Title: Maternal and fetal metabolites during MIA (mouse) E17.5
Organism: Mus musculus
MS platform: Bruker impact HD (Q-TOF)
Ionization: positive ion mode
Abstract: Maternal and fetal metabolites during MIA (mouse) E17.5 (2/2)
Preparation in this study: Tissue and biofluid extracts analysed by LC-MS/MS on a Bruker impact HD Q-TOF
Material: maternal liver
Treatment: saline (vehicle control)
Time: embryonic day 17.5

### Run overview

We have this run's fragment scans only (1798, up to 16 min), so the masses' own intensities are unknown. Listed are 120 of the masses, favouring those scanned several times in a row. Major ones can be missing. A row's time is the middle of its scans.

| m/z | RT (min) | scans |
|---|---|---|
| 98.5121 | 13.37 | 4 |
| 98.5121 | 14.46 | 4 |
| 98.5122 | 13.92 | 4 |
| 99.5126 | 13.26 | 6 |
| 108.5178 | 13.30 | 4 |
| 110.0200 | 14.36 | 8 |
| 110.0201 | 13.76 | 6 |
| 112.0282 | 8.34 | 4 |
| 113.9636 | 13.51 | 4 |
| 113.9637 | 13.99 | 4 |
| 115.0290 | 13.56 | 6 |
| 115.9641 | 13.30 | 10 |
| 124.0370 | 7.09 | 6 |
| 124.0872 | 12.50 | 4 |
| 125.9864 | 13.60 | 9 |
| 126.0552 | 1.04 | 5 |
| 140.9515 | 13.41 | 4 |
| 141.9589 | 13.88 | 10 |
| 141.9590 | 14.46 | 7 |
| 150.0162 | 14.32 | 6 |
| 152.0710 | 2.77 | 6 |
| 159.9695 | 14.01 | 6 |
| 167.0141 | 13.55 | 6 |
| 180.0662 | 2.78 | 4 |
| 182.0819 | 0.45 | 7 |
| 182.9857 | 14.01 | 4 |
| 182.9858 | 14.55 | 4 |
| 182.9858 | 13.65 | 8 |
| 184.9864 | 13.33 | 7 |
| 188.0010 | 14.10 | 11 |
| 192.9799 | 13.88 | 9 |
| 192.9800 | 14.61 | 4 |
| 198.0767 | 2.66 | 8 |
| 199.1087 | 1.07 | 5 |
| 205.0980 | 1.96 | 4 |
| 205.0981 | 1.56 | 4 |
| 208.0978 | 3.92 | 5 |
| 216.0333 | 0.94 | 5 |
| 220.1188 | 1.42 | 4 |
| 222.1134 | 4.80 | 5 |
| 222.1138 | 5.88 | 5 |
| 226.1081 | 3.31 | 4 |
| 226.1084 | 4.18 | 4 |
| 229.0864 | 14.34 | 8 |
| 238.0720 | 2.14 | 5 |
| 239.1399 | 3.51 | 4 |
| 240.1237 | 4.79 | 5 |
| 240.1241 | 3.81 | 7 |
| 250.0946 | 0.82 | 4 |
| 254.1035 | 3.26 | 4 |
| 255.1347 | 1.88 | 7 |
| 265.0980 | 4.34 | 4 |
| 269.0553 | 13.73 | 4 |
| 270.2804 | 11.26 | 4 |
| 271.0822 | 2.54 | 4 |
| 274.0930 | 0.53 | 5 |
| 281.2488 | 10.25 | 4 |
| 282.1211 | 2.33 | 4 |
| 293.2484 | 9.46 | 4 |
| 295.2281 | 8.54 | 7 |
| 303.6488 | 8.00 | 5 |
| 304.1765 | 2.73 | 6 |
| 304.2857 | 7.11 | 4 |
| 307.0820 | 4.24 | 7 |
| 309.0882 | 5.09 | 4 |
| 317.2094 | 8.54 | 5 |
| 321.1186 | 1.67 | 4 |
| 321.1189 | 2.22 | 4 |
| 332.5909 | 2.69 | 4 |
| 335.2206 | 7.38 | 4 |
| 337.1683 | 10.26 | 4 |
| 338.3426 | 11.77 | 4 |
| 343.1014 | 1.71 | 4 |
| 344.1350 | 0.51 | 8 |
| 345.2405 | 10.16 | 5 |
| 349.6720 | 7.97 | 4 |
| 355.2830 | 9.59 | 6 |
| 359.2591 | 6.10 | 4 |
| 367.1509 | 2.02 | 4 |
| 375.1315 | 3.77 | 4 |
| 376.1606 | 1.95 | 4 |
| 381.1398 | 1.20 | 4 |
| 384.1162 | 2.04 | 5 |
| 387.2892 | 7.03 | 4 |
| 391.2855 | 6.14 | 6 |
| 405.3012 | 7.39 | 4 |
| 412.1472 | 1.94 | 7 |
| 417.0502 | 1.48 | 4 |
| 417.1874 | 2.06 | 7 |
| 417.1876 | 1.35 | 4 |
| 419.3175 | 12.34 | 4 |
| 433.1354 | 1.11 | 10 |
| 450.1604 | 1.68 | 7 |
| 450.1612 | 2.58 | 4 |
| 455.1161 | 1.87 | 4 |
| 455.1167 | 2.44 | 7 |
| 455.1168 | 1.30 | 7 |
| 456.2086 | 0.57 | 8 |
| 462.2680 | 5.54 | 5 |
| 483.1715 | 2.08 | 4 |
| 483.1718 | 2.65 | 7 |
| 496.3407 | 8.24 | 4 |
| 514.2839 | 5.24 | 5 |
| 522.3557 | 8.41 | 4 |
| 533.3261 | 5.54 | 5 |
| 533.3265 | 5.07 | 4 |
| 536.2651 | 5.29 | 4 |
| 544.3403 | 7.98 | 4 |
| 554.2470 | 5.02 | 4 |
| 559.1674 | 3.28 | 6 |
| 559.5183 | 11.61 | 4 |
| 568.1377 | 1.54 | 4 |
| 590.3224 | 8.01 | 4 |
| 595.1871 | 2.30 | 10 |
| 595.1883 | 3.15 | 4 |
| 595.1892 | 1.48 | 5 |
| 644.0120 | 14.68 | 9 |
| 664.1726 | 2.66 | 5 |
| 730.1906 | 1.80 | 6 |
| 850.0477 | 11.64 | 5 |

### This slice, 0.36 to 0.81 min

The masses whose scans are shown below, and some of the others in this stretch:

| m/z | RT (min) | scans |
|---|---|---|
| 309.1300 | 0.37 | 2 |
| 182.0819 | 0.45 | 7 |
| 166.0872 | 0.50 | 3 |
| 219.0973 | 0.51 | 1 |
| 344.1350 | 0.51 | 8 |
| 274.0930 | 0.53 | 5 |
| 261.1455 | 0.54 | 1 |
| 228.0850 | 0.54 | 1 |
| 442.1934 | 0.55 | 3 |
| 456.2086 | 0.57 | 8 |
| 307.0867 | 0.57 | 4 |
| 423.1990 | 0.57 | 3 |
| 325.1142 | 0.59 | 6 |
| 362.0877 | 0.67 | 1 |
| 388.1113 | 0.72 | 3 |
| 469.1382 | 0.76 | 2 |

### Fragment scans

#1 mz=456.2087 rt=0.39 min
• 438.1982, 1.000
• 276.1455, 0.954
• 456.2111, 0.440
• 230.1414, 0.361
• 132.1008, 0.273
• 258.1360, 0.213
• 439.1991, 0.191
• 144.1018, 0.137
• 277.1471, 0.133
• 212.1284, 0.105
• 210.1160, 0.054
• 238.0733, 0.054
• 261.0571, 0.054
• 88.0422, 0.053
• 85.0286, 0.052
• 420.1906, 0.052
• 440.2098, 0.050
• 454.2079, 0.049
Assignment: Mass differences fit H2O to 438.1982, C6H12O6 to 276.1455, C12H20O10 to 132.1008. By mass alone: 85.0286 C4H5O2+.

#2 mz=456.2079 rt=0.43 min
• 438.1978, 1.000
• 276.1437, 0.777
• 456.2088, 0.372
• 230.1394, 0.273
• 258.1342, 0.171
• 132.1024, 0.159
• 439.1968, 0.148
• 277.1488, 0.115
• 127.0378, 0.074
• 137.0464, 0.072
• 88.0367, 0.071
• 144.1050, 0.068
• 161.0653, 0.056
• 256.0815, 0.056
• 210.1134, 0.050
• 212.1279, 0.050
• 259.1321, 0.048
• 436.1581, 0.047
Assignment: Likely formula C18H33NO12 ([M+H]+, ion C18H34NO12+).

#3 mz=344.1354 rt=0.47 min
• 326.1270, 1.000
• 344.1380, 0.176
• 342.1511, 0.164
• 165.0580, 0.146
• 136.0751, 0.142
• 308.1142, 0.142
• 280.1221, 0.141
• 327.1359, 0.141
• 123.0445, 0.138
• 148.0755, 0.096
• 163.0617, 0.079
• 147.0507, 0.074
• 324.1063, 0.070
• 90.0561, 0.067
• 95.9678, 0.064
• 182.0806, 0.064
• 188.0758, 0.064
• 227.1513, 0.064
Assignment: Mass differences fit 2 H2O to 308.1142. The ion is C15H22NO8+. This scan alone may not settle the call.

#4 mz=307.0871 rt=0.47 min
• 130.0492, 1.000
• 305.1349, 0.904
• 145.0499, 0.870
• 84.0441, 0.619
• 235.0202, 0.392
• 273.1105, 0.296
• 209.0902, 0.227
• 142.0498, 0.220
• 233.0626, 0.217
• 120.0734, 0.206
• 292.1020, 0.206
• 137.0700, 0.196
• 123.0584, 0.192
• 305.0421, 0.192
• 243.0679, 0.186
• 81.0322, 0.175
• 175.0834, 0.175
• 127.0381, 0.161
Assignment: By mass alone: 142.0498 C6H8NO3+, 84.0441 C4H6NO+. Commonly read as 84.0441 (glutamate or glutamine fragment), though other structures fit.

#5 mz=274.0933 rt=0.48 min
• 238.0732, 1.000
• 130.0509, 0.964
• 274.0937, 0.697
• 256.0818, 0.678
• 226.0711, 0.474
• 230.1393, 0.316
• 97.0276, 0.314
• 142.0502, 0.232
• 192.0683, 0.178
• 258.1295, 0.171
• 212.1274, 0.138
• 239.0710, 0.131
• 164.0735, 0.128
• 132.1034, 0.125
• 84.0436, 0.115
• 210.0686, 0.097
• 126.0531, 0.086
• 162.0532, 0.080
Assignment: Mass differences fit H2O to 256.0818, C5H8O4 to 142.0502. The ion is C11H16NO7+. This scan alone may not settle the call.
Ranked candidates for C11H17NO8 [M+H-H2O]+: N-Fructosyl pyroglutamate, O=C(O)C1CCC(=O)N1CC1(O)OC(CO)C(O)C1O: 11%; O=C(O)C1CCC(=O)N1CC1(O)OCC(O)C(O)C1O: 6%; O=C(CN1C(=O)CCC1C(=O)O)C(O)C(O)C(O)CO: 4%; other: 79%

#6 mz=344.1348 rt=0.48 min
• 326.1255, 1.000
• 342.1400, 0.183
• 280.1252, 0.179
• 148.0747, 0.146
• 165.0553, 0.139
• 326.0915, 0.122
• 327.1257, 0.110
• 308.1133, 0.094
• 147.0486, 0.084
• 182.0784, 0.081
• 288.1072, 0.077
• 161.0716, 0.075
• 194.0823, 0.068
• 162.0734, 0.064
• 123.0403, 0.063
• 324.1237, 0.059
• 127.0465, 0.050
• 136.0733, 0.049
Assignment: Tentative composition C15H22NO8+.
Ranked candidates for C15H21NO8 [M+H]+: N-Fructosyl tyrosine, O=C(O)C(Cc1ccc(O)cc1)NCC1(O)OC(CO)C(O)C1O: 15%; N-(1-deoxy-fructopyranos-1-yl)-tyrosine betaine, O=C(O)C(Cc1ccc(O)cc1)NCC1(O)OCC(O)C(O)C1O: 11%; O=C(O)C(Cc1ccc(O)cc1)NCC(=O)C(O)C(O)C(O)CO: 6%; other: 68%

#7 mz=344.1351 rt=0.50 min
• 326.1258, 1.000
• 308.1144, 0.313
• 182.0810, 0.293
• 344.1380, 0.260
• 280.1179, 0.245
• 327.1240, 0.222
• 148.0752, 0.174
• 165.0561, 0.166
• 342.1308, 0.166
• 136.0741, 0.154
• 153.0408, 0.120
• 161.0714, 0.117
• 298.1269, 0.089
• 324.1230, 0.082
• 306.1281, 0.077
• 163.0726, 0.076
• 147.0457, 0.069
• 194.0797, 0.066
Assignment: Mass differences fit 2 H2O to 308.1144, CH2O2 + H2O to 280.1179, C6H10O5 to 182.0810. [M+H]+ of C15H21NO8; a weak lead is N-(1-deoxy-fructopyranos-1-yl)-tyrosine betaine, O=C(O)C(Cc1ccc(O)cc1)NCC1(O)OCC(O)C(O)C1O or something close to it. Likely class: Carboxylic acids and derivatives.
Ranked candidates for C15H21NO8 [M+H]+: N-(1-deoxy-fructopyranos-1-yl)-tyrosine betaine, O=C(O)C(Cc1ccc(O)cc1)NCC1(O)OCC(O)C(O)C1O: 25%; N-Fructosyl tyrosine, O=C(O)C(Cc1ccc(O)cc1)NCC1(O)OC(CO)C(O)C1O: 17%; other: 58%

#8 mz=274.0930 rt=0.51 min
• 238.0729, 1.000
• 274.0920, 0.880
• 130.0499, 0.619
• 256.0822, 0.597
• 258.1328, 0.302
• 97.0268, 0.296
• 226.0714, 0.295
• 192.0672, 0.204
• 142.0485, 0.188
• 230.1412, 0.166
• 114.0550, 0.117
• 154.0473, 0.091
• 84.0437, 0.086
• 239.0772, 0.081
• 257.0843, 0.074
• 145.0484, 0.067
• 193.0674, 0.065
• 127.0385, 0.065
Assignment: Mass differences fit H2O to 256.0822. Tentative composition C11H16NO7+. This scan alone may not settle the call.

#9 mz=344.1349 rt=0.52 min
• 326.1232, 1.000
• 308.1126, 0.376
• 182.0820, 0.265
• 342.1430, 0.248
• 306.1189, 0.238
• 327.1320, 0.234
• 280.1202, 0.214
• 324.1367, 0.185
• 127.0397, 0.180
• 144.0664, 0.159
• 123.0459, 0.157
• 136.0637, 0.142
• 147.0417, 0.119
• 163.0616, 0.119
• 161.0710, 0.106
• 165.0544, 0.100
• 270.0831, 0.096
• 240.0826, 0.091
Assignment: Mass differences fit H2O to 326.1232, 2 H2O to 308.1126, C6H10O5 to 182.0820. Peaks explained: 326.1232 C15H20NO7+, 308.1126 C15H18NO6+, 306.1189 C12H20NO8+, 182.0820 C9H12NO3+, 144.0664 C6H10NO3+, 127.0397 C6H7O3+. Tentative composition C15H22NO8+.

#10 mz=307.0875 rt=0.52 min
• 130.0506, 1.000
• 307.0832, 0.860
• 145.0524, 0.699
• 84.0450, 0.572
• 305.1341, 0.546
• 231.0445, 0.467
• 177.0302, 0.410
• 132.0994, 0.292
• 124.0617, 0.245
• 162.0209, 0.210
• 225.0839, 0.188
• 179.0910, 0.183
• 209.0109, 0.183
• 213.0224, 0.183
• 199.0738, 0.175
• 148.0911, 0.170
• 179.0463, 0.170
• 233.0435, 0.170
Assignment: By mass alone: 84.0450 C4H6NO+. Commonly read as 84.0450 (glutamate or glutamine fragment), though other structures fit.

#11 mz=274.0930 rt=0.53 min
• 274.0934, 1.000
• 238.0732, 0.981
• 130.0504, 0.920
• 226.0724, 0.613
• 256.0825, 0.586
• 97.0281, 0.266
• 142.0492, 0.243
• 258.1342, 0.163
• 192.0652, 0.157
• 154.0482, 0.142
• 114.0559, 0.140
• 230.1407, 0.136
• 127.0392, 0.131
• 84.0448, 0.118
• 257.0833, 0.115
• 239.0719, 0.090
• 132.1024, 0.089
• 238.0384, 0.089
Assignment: Mass differences fit H2O to 256.0825, C5H8O4 to 142.0492. The ion is C11H16NO7+.
Ranked candidates for C11H17NO8 [M+H-H2O]+: N-Fructosyl pyroglutamate, O=C(O)C1CCC(=O)N1CC1(O)OC(CO)C(O)C1O: 12%; O=C(O)C1CCC(=O)N1CC1(O)OCC(O)C(O)C1O: 7%; O=C(CN1C(=O)CCC1C(=O)O)C(O)C(O)C(O)CO: 4%; other: 77%

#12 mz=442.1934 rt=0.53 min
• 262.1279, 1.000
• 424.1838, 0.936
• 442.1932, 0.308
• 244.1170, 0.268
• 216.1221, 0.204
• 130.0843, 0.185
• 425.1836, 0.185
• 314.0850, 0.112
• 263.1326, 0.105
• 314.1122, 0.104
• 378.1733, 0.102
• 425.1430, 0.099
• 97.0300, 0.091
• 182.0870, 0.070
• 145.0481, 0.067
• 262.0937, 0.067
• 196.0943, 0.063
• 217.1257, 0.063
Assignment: Mass differences fit H2O to 424.1838, C6H12O6 to 262.1279. Likely formula C17H31NO12 ([M+H]+, ion C17H32NO12+). This scan alone may not settle the call.

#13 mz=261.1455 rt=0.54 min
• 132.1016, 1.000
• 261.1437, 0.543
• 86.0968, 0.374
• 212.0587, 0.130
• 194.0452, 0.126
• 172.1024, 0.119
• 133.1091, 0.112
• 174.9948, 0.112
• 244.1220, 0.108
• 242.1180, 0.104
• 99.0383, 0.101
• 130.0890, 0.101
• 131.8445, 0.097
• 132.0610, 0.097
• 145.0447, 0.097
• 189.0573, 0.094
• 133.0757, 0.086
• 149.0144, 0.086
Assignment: Mass differences fit C5H7NO3 to 132.1016. Fragment formulas: 133.0757 C8H9N2+, 132.1016 C6H14NO2+, 86.0968 C5H12N+. Likely formula C11H20N2O5 ([M+H]+, ion C11H21N2O5+).
Ranked candidates for C11H20N2O5 [M+H]+: gamma-Glu-Ile, CCC(C)C(NC(=O)CCC(N)C(=O)O)C(=O)O: 17%; 2-[[(4S)-4-amino-4-carboxybutanoyl]amino]hexanoic acid, CCCCC(NC(=O)CCC(N)C(=O)O)C(=O)O: 11%; gamma-Glutamylleucine, CC(C)CC(NC(=O)CCC(N)C(=O)O)C(=O)O: 8%; other: 64%

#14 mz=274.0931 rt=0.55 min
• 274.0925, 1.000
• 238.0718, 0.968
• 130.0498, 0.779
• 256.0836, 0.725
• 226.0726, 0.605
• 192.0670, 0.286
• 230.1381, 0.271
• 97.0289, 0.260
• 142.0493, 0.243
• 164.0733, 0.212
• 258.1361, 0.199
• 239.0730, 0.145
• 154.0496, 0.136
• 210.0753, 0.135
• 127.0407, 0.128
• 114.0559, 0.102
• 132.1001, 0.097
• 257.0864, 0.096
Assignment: Mass differences fit 2 H2O to 238.0718, C5H8O4 to 142.0493. Fragment formulas: 238.0718 C11H12NO5+, 226.0726 C10H12NO5+, 130.0498 C5H8NO3+, 97.0289 C5H5O2+. Tentative composition C11H16NO7+.

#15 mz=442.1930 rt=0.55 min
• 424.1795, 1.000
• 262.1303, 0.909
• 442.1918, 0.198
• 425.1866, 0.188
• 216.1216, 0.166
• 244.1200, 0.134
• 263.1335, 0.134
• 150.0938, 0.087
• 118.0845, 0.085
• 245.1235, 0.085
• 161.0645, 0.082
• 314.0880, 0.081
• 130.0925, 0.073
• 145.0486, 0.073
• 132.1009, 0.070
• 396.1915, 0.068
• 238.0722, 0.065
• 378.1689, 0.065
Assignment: Mass differences fit C6H12O6 to 262.1303. The ion is C17H32NO12+. This scan alone may not settle the call.

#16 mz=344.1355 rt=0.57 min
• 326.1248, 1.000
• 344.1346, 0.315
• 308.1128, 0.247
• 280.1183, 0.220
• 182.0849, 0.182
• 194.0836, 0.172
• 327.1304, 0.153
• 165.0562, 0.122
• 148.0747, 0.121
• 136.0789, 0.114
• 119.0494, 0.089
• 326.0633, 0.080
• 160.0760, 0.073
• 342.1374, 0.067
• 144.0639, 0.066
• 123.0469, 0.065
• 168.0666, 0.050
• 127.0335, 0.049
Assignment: Mass differences fit H2O to 326.1248, 2 H2O to 308.1128, CH2O2 + H2O to 280.1183. [M+H]+ of C15H21NO8; a weak lead is N-(1-deoxy-fructopyranos-1-yl)-tyrosine betaine, O=C(O)C(Cc1ccc(O)cc1)NCC1(O)OCC(O)C(O)C1O or something close to it.
Ranked candidates for C15H21NO8 [M+H]+: N-(1-deoxy-fructopyranos-1-yl)-tyrosine betaine, O=C(O)C(Cc1ccc(O)cc1)NCC1(O)OCC(O)C(O)C1O: 25%; N-Fructosyl tyrosine, O=C(O)C(Cc1ccc(O)cc1)NCC1(O)OC(CO)C(O)C1O: 17%; other: 58%

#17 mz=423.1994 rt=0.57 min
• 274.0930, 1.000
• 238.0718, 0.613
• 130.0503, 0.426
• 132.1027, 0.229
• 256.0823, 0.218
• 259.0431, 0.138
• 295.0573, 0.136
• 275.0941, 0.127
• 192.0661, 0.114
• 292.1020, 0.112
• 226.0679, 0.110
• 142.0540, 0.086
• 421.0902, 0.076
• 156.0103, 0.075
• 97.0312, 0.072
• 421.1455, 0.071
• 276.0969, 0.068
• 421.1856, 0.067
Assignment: By mass alone: 132.1027 C6H14NO2+, 130.0503 C5H8NO3+.

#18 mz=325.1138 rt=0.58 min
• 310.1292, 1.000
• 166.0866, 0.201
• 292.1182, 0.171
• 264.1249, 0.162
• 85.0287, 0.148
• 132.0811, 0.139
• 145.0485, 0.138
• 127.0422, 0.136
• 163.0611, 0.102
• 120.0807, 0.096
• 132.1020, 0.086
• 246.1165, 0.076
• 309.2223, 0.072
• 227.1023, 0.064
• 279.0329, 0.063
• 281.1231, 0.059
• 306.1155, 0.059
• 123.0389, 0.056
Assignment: Mass differences fit C6H10O5 to 163.0611. Tentative composition C12H21O10+. Some main peaks are unassigned, so the spectrum may be mixed.

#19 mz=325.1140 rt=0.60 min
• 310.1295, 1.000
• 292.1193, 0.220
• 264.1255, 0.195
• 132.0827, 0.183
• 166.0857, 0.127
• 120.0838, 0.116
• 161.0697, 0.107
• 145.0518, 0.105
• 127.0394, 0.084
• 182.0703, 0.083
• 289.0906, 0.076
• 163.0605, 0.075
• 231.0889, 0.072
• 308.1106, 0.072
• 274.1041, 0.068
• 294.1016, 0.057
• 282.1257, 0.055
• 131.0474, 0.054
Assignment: Fragments: 163.0605 C6H11O5+, 127.0394 C6H7O3+. Tentative composition C12H21O10+. Some main peaks are unassigned, so the spectrum may be mixed.

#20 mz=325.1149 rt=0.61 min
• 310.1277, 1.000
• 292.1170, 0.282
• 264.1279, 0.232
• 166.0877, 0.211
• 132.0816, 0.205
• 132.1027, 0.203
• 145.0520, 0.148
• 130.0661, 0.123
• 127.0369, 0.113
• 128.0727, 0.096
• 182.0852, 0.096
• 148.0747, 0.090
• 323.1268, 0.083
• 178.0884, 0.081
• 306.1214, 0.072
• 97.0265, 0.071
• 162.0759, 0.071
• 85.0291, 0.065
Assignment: Mass differences fit C6H12O6 to 145.0520. Tentative composition C12H21O10+. This scan alone may not settle the call. Some main peaks are unassigned, so the spectrum may be mixed.

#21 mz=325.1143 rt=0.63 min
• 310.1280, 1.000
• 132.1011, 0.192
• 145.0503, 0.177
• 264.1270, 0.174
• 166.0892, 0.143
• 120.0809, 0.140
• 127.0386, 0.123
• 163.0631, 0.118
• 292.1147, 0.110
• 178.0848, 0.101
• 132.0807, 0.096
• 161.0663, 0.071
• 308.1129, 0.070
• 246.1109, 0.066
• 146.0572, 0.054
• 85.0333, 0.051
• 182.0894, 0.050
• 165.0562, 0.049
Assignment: Mass differences fit C6H12O6 to 145.0503. By mass alone: 132.0807 C9H10N+, 120.0809 C8H10N+.

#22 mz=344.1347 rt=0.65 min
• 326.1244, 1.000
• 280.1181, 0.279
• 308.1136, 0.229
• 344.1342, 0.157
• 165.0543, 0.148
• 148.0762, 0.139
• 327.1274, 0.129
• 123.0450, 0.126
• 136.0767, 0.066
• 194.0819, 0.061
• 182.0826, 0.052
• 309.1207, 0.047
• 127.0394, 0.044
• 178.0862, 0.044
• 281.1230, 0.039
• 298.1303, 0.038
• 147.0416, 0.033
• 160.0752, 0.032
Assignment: Mass differences fit H2O to 326.1244, 2 H2O to 308.1136, CH2O2 + H2O to 280.1181. Likely formula C15H21NO8 ([M+H]+, ion C15H22NO8+).
Ranked candidates for C15H21NO8 [M+H]+: N-(1-deoxy-fructopyranos-1-yl)-tyrosine betaine, O=C(O)C(Cc1ccc(O)cc1)NCC1(O)OCC(O)C(O)C1O: 18%; N-Fructosyl tyrosine, O=C(O)C(Cc1ccc(O)cc1)NCC1(O)OC(CO)C(O)C1O: 17%; O=C(O)C(Cc1ccc(O)cc1)NCC(=O)C(O)C(O)C(O)CO: 3%; other: 62%

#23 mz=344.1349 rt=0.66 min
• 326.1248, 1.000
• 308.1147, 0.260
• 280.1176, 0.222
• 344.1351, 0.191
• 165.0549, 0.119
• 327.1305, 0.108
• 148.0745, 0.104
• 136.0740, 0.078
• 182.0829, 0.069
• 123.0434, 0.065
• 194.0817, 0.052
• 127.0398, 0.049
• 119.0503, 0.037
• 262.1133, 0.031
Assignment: Mass differences fit H2O to 326.1248, 2 H2O to 308.1147, CH2O2 + H2O to 280.1176. Likely formula C15H21NO8 ([M+H]+, ion C15H22NO8+).
Ranked candidates for C15H21NO8 [M+H]+: N-(1-deoxy-fructopyranos-1-yl)-tyrosine betaine, O=C(O)C(Cc1ccc(O)cc1)NCC1(O)OCC(O)C(O)C1O: 18%; N-Fructosyl tyrosine, O=C(O)C(Cc1ccc(O)cc1)NCC1(O)OC(CO)C(O)C1O: 17%; O=C(O)C(Cc1ccc(O)cc1)NCC(=O)C(O)C(O)C(O)CO: 3%; other: 62%

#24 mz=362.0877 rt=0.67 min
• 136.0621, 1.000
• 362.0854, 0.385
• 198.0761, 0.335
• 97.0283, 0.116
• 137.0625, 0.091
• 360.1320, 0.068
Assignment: Fragment formulas: 136.0621 C5H6N5+, 97.0283 C5H5O2+. Likely formula C11H16N5O7P ([M+H]+, ion C11H17N5O7P+).
Ranked candidates for C11H16N5O7P [M+H]+: COP(=O)(O)OCC1OC(n2cnc3c(N)ncnc32)C(O)C1O: 16%; other: 84%

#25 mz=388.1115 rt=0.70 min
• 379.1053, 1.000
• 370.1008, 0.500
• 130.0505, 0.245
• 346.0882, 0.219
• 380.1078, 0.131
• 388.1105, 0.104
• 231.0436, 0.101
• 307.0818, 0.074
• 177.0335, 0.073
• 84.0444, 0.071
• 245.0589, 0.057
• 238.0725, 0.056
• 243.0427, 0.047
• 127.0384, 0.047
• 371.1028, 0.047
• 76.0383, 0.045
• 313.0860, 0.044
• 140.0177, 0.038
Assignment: Mass differences fit H2O to 370.1008. By mass alone: 130.0505 C5H8NO3+, 84.0444 C4H6NO+.

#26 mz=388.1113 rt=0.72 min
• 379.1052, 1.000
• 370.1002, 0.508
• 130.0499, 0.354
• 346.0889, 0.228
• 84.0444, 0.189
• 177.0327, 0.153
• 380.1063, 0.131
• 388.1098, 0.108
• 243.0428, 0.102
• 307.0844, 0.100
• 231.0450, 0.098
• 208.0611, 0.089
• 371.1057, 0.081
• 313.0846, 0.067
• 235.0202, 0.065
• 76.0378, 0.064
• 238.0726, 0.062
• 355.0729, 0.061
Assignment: Mass differences fit H2O to 370.1002. By mass alone: 130.0499 C5H8NO3+, 84.0444 C4H6NO+. Commonly read as 84.0444 (glutamate or glutamine fragment), though other structures fit.

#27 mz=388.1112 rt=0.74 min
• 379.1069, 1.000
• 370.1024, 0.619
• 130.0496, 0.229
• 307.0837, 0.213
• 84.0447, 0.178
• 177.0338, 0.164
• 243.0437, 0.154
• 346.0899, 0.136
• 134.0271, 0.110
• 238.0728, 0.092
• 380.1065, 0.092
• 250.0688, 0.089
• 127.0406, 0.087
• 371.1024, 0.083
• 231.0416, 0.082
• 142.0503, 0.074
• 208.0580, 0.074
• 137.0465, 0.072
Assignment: By mass alone: 142.0503 C6H8NO3+, 130.0496 C5H8NO3+, 84.0447 C4H6NO+. Commonly read as 84.0447 (glutamate or glutamine fragment), though other structures fit.

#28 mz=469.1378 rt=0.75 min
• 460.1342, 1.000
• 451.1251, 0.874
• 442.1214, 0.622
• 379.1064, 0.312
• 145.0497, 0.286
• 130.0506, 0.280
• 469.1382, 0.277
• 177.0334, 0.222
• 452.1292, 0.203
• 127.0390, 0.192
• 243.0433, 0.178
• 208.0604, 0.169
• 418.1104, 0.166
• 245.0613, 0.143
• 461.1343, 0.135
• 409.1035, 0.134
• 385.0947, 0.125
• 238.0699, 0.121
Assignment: Mass differences fit H2O to 451.1251. By mass alone: 130.0506 C5H8NO3+.

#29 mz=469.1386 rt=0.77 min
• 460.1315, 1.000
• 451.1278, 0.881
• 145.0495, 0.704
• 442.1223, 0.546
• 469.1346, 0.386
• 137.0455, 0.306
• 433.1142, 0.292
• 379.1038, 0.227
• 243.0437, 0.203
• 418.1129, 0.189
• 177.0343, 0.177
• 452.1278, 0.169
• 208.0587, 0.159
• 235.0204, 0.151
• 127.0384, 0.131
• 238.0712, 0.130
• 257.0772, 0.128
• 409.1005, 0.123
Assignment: Mass differences fit H2O to 451.1278.

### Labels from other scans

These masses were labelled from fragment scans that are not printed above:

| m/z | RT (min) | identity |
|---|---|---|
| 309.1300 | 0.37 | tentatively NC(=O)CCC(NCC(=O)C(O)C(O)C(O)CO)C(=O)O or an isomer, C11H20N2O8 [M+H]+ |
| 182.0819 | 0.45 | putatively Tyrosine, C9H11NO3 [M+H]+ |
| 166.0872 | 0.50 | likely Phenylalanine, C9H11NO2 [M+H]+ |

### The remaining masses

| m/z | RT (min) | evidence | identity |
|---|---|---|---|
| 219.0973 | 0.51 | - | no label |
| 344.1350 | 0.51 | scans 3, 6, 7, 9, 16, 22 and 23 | tentatively N-(1-deoxy-fructopyranos-1-yl)-tyrosine betaine or an isomer, C15H21NO8 [M+H]+ |
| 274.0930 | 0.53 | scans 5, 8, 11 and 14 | probably C11H16NO7+ |
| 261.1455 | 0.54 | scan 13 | probably C11H20N2O5 [M+H]+ |
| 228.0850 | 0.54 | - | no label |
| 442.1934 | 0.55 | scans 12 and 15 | probably C17H31NO12 [M+H]+ |
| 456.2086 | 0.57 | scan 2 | probably C18H33NO12 [M+H]+ |
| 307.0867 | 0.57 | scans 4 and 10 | no label |
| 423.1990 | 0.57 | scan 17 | no label |
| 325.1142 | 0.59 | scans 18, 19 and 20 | tentatively C12H21O10+ (the spectrum may be mixed) |
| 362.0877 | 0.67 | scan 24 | probably C11H16N5O7P [M+H]+ |
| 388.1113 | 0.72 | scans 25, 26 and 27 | no label |
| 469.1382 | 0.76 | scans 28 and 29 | no label |